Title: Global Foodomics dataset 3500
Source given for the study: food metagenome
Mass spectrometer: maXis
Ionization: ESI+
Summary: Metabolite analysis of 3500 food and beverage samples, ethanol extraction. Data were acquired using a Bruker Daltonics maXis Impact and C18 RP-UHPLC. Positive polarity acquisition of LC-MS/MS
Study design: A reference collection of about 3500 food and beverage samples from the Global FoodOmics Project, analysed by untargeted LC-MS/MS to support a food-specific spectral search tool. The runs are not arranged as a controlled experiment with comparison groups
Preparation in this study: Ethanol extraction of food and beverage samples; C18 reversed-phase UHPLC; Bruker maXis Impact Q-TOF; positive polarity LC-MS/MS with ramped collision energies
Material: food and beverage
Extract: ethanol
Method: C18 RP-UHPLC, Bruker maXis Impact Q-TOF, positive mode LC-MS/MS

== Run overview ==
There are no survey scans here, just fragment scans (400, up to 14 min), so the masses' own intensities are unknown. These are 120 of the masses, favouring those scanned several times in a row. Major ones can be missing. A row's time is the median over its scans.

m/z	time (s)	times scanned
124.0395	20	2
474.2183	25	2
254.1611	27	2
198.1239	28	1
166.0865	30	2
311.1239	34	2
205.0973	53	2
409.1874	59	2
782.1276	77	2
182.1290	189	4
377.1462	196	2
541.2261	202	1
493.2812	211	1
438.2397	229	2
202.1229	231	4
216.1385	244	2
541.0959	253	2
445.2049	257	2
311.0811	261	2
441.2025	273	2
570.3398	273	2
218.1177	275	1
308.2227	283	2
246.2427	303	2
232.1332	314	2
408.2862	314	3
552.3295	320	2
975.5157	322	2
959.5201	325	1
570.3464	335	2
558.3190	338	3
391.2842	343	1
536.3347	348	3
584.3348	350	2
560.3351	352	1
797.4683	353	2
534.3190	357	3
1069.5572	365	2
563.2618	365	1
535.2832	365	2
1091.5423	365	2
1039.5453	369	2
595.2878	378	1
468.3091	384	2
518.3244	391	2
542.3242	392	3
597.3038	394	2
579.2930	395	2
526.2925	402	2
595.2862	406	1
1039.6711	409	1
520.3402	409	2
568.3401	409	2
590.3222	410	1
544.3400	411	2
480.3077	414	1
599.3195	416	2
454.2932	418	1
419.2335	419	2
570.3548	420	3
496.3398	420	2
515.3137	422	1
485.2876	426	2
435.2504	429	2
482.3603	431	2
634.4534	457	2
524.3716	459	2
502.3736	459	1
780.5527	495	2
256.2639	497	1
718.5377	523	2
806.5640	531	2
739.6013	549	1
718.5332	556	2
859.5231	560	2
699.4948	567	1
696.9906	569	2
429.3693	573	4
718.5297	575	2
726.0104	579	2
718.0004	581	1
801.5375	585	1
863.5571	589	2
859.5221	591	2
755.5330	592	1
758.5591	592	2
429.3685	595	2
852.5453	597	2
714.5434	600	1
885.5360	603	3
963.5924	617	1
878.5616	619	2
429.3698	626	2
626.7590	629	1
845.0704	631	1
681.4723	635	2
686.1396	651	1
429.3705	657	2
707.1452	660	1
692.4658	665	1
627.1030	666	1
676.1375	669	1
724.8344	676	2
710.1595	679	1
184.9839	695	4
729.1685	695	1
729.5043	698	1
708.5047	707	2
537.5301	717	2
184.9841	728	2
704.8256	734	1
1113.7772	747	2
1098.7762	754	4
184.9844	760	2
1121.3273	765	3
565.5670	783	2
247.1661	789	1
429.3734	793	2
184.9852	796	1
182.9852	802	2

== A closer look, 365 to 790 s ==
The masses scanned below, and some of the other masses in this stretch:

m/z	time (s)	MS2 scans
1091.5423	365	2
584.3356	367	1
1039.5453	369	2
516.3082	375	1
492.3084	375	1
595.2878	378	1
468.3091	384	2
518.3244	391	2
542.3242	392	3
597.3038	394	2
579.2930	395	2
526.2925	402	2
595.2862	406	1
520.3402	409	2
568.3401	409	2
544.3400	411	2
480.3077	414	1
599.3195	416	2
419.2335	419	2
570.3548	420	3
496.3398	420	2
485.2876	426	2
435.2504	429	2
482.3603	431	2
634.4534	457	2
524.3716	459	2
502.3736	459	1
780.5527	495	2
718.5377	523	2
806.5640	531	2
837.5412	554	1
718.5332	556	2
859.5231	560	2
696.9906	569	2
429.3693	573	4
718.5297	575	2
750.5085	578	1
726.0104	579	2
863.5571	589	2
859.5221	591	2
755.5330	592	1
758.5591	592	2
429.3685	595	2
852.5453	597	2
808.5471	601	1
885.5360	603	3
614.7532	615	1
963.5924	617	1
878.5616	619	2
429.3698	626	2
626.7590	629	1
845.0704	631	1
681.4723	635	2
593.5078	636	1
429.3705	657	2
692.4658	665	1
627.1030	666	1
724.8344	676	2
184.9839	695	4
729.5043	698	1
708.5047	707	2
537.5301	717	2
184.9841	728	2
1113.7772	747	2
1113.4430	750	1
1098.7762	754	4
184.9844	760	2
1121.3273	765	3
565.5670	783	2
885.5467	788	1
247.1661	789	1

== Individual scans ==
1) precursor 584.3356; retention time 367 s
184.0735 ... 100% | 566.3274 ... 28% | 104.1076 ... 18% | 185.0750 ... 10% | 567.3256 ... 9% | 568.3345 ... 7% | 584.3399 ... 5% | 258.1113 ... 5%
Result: Likely formula C30H50NO8P ([M+H]+, ion C30H51NO8P+). Estimated probability 0.95. Likely class: Glycerophospholipids.
Peak formulas, by exact mass:
  104.1076: C5H14NO+
  184.0735: C5H15NO4P+
  584.3399: precursor

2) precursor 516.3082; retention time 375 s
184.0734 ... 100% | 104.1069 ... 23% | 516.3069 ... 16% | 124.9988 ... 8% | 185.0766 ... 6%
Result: Lipid: LPC 18:4 (C26H46NO7P, [M+H]+). Double-bond position and branching are not determined.
Peak formulas, by exact mass:
  104.1069: C5H14NO+
  184.0734: C5H15NO4P+
  516.3069: precursor

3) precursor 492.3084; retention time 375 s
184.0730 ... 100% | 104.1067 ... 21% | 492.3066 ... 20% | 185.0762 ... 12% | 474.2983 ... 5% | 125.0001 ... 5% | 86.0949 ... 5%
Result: Fragments are those of a lysophosphatidylcholine. Mass fits LPC 16:2, C24H46NO7P, as [M+H]+.
Peak formulas, by exact mass:
  104.1067: C5H14NO+
  125.0001: C2H6O4P+
  184.0730: C5H15NO4P+
  474.2983: C24H45NO6P+ (loss of H2O)
  492.3066: precursor

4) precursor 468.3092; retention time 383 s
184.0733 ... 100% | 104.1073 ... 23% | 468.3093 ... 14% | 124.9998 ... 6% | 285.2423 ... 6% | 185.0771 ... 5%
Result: lysophosphatidylcholine; LPC 14:0; C22H46NO7P; [M+H]+.
Peak formulas, by exact mass:
  104.1073: C5H14NO+
  124.9998: C2H6O4P+
  184.0733: C5H15NO4P+
  285.2423: C17H33O3+
  468.3093: precursor

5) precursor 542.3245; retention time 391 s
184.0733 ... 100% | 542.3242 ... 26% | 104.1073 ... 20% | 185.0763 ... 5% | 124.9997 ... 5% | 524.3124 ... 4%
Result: Level 3: LPC 20:5 | C28H48NO7P | [M+H]+.
Peak formulas, by exact mass:
  104.1073: C5H14NO+
  124.9997: C2H6O4P+
  184.0733: C5H15NO4P+
  524.3124: C28H47NO6P+ (loss of H2O)
  542.3242: precursor

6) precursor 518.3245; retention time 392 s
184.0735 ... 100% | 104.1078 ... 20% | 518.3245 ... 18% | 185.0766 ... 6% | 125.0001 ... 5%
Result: Lipid: LPC 18:3 (C26H48NO7P, [M+H]+).
Peak formulas, by exact mass:
  104.1078: C5H14NO+
  125.0001: C2H6O4P+
  184.0735: C5H15NO4P+
  518.3245: precursor

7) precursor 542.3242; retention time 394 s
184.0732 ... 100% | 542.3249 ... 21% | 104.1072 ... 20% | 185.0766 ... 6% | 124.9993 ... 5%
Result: Fragments are those of a lysophosphatidylcholine. Mass fits LPC 20:5, C28H48NO7P, as [M+H]+.
Peak formulas, by exact mass:
  104.1072: C5H14NO+
  124.9993: C2H6O4P+
  184.0732: C5H15NO4P+
  542.3249: precursor

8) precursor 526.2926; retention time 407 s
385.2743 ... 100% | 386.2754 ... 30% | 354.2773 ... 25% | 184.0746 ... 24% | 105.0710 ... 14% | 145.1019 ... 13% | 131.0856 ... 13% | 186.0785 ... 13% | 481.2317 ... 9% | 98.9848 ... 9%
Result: The ion is C27H45NO7P+. Estimated probability 0.99. Likely class: Glycerophospholipids.
Peak formulas, by exact mass:
  98.9848: H4O4P+
  131.0856: C10H11+
  145.1019: C11H13+
  385.2743: C25H37O3+

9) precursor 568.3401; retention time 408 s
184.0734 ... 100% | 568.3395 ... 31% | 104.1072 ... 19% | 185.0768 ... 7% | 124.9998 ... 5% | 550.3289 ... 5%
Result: lysophosphatidylcholine; LPC 22:6; C30H50NO7P; [M+H]+.
Peak formulas, by exact mass:
  104.1072: C5H14NO+
  124.9998: C2H6O4P+
  184.0734: C5H15NO4P+
  550.3289: C30H49NO6P+ (loss of H2O)
  568.3395: precursor

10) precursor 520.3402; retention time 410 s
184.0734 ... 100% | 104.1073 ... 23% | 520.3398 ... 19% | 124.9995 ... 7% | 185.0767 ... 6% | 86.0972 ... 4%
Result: lysophosphatidylcholine; LPC 18:2; C26H50NO7P; [M+H]+.
Peak formulas, by exact mass:
  86.0972: C5H12N+
  104.1073: C5H14NO+
  124.9995: C2H6O4P+
  184.0734: C5H15NO4P+
  520.3398: precursor

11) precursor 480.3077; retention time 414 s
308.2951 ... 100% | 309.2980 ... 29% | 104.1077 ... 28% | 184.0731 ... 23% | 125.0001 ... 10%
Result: [M+H]+ of C23H46NO7P; a weak lead is GP-NAE 18:1, CCCCCCCCC=CCCCCCCCC(=O)NCCOP(=O)(O)OCC(O)CO or something close to it. Estimated probability 0.60. Likely class: Glycerophospholipids.
Peak formulas, by exact mass:
  104.1077: C5H14NO+
  125.0001: C2H6O4P+
  184.0731: C5H15NO4P+
  308.2951: C20H38NO+

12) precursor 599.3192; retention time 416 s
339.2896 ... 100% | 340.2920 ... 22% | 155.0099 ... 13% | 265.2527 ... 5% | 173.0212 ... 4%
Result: Likely formula C27H51O12P ([M+H]+, ion C27H52O12P+). Estimated probability 0.99. Likely class: Glycerophospholipids.
Peak formulas, by exact mass:
  155.0099: C3H8O5P+
  173.0212: C3H10O6P+
  265.2527: C18H33O+
  339.2896: C21H39O3+

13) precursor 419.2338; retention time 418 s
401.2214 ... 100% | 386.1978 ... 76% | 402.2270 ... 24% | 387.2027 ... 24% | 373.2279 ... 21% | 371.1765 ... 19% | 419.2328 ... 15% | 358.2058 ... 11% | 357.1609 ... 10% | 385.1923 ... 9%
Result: Likely formula C26H30N2O3 ([M+H]+, ion C26H31N2O3+). Estimated probability 0.75.
Peak formulas, by exact mass:
  357.1609: C23H21N2O2+
  371.1765: C24H23N2O2+
  373.2279: C25H29N2O+ (loss of CH2O2)
  385.1923: C25H25N2O2+
  386.1978: C25H26N2O2+•
  401.2214: C26H29N2O2+ (loss of H2O)
  419.2328: precursor

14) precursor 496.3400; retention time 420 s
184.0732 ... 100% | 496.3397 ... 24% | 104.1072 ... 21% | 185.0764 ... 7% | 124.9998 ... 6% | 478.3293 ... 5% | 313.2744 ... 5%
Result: Lipid: LPC 16:0 (C24H50NO7P, [M+H]+).
Peak formulas, by exact mass:
  104.1072: C5H14NO+
  124.9998: C2H6O4P+
  184.0732: C5H15NO4P+
  313.2744: C19H37O3+
  478.3293: C24H49NO6P+ (loss of H2O)
  496.3397: precursor

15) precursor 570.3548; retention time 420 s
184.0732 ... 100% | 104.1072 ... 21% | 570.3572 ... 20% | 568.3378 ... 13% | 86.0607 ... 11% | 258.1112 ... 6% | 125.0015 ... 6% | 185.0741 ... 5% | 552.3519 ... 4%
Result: Lipid: LPC 22:5 (C30H52NO7P, [M+H]+). The chain is known only by its carbons and double bonds.
Peak formulas, by exact mass:
  86.0607: C4H8NO+
  104.1072: C5H14NO+
  184.0732: C5H15NO4P+
  258.1112: C8H21NO6P+
  570.3572: precursor

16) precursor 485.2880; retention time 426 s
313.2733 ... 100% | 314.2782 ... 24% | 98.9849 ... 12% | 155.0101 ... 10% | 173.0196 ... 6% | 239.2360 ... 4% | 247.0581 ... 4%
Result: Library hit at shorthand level: LPG 16:0 | C22H45O9P | [M+H]+. (lysophosphatidylglycerol).
Peak formulas, by exact mass:
  155.0101: C3H8O5P+
  247.0581: C6H16O8P+
  313.2733: C19H37O3+

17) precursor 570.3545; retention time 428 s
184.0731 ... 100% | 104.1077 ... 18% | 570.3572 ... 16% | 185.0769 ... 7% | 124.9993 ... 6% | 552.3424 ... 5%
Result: LPC 22:5, C30H52NO7P, [M+H]+; lysophosphatidylcholine by its class-specific fragments. Double-bond position and branching are not determined.
Peak formulas, by exact mass:
  104.1077: C5H14NO+
  124.9993: C2H6O4P+
  184.0731: C5H15NO4P+
  570.3572: precursor

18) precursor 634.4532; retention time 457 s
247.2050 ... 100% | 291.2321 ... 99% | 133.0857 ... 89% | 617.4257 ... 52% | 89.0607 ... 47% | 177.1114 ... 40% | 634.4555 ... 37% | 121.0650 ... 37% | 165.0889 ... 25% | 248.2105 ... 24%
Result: Tentative: Nonoxynol-9 (C33H60O10, [M+NH4]+), CCCCCCCCCc1ccc(OCCOCCOCCOCCOCCOCCOCCOCCOCCO)cc1, or a close isomer. Compound class: Benzenoids / Phenol ethers.
Peak formulas, by exact mass:
  89.0607: C4H9O2+
  121.0650: C8H9O+
  133.0857: C6H13O3+
  177.1114: C8H17O4+
  247.2050: C17H27O+
  291.2321: C19H31O2+
  617.4257: C33H61O10+ (loss of NH3)
  634.4555: precursor

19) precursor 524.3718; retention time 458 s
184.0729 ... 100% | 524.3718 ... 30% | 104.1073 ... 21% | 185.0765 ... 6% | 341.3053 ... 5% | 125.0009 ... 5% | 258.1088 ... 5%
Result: Lipid: LPC 18:0 (C26H54NO7P, [M+H]+).
Peak formulas, by exact mass:
  104.1073: C5H14NO+
  184.0729: C5H15NO4P+
  341.3053: C21H41O3+
  524.3718: precursor

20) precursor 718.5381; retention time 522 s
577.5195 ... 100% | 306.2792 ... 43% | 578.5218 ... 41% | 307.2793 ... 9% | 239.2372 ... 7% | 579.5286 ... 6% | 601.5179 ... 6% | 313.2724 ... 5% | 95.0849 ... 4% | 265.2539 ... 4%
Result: Lipid: PE 34:1 (C39H76NO8P, [M+H]+).
Peak formulas, by exact mass:
  95.0849: C7H11+
  239.2372: C16H31O+
  306.2792: C20H36NO+
  577.5195: C37H69O4+

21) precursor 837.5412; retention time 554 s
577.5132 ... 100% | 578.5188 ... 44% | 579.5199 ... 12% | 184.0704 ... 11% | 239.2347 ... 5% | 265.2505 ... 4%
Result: Probably PI 34:2, C43H79O13P, as [M+H]+. The selected precursor is its M+2 isotope peak. Estimated probability 0.86.

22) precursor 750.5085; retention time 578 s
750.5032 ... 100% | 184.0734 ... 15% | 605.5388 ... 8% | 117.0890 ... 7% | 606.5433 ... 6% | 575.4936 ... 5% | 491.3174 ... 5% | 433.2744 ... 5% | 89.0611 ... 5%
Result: Lipid: PC 34:6 (C42H72NO8P, [M+H]+).
Peak formulas, by exact mass:
  184.0734: C5H15NO4P+
  433.2744: C25H40NO3P+•
  491.3174: C28H46NO4P+•
  605.5388: C38H71NO4+•
  750.5032: precursor

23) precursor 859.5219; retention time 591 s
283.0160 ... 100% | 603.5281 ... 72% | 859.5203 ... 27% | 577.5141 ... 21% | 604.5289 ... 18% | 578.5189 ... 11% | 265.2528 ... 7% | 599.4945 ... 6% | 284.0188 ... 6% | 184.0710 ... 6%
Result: Probably PI 34:2, C43H79O13P, as [M+Na]+. The selected precursor is its M+2 isotope peak. Estimated probability 0.83.

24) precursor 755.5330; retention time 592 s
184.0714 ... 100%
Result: Tentative composition C41H76N2O8P+. This ion alone may not settle the call.

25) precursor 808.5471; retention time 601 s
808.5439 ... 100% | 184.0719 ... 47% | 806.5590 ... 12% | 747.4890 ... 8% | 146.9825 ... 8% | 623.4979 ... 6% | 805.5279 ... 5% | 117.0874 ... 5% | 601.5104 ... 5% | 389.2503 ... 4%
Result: Tentative composition C43H80NNaO9P+. This ion alone may not settle the call.

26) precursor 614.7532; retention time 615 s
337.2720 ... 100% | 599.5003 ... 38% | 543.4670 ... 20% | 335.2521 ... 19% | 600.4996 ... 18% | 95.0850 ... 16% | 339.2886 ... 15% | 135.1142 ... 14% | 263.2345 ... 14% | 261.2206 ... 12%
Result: By mass alone: 95.0850 C7H11+. No formula scored well. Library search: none.

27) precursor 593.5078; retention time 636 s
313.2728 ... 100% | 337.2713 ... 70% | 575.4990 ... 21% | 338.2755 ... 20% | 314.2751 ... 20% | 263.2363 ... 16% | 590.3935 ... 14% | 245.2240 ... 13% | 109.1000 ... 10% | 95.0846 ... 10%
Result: No formula scored well. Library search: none.

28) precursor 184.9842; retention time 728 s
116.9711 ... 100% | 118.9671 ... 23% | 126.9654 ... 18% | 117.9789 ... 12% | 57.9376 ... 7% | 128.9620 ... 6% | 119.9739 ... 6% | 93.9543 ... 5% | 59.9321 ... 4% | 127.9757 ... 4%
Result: Likely inorganic or metal-containing ion. Estimated probability 0.80.

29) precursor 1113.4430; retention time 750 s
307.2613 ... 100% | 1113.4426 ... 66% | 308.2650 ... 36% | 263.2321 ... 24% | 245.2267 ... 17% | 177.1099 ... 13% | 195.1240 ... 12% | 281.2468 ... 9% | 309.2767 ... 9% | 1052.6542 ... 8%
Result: No formula scored well. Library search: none.

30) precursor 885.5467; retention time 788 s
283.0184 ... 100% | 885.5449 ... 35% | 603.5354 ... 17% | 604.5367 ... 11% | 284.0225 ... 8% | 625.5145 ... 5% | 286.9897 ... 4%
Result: Likely formula C45H83O13P ([M+Na]+, ion C45H83NaO13P+). Estimated probability 0.96. Likely class: Glycerophospholipids.
Peak formulas, by exact mass:
  283.0184: C6H13NaO9P+
  603.5354: C39H71O4+
  885.5449: precursor

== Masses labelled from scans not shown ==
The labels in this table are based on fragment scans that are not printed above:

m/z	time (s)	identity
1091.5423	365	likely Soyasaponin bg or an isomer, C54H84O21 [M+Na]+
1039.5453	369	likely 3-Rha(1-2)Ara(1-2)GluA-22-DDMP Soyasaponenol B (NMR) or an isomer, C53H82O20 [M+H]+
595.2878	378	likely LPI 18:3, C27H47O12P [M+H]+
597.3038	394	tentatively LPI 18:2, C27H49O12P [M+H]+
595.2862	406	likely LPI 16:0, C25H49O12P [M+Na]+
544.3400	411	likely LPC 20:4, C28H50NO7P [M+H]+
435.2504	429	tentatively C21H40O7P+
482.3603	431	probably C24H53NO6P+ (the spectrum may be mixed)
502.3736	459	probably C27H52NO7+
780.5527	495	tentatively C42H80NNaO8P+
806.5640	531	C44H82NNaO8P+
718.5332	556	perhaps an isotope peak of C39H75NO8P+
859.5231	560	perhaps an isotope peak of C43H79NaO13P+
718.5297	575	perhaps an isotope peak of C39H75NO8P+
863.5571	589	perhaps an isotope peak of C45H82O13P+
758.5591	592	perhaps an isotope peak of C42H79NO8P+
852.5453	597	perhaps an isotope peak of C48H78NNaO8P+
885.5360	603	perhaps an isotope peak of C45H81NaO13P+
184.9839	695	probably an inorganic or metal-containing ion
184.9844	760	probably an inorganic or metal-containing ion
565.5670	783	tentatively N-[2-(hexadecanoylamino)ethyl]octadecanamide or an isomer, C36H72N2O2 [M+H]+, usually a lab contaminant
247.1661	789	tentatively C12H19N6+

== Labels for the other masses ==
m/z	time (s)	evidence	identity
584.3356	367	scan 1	probably C30H50NO8P [M+H]+
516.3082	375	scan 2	LPC 18:4, C26H46NO7P [M+H]+
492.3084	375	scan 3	LPC 16:2, C24H46NO7P [M+H]+
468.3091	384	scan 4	LPC 14:0, C22H46NO7P [M+H]+
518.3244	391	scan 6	LPC 18:3, C26H48NO7P [M+H]+
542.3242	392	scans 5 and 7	LPC 20:5, C28H48NO7P [M+H]+
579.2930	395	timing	probably [M+H-H2O]+ of the molecule that gives 597.3038 (tentatively LPI 18:2)
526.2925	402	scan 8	C27H45NO7P+
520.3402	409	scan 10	LPC 18:2, C26H50NO7P [M+H]+
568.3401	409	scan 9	LPC 22:6, C30H50NO7P [M+H]+
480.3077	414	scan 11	tentatively GP-NAE 18:1 or an isomer, C23H46NO7P [M+H]+
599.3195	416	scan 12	probably C27H51O12P [M+H]+
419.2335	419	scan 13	probably C26H30N2O3 [M+H]+
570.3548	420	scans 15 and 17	LPC 22:5, C30H52NO7P [M+H]+
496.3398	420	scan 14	LPC 16:0, C24H50NO7P [M+H]+
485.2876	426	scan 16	putatively LPG 16:0, C22H45O9P [M+H]+
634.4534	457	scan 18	tentatively Nonoxynol-9 or an isomer, C33H60O10 [M+NH4]+, usually a lab contaminant
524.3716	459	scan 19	LPC 18:0, C26H54NO7P [M+H]+
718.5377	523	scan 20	PE 34:1, C39H76NO8P [M+H]+
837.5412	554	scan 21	perhaps an isotope peak of C43H80O13P+
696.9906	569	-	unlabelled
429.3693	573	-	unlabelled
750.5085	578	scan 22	PC 34:6, C42H72NO8P [M+H]+
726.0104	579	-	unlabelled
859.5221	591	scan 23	perhaps an isotope peak of C43H79NaO13P+
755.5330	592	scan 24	tentatively C41H76N2O8P+
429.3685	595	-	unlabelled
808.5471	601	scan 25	tentatively C43H80NNaO9P+
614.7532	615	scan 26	unlabelled
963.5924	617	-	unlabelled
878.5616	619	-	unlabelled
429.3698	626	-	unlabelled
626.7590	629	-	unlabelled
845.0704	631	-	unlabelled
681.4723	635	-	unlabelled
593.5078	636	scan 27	unlabelled
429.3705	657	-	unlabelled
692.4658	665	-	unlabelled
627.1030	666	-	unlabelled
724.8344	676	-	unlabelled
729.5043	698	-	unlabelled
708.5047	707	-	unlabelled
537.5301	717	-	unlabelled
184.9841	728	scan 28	probably an inorganic or metal-containing ion
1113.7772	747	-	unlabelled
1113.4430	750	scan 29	unlabelled
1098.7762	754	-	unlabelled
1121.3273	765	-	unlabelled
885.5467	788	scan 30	probably C45H83O13P [M+Na]+

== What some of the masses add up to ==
- At 394 s, 2 masses probably come from one molecule, tentatively LPI 18:2 (C27H49O12P): 597.3038 [M+H]+ and 579.2930 [M+H-H2O]+.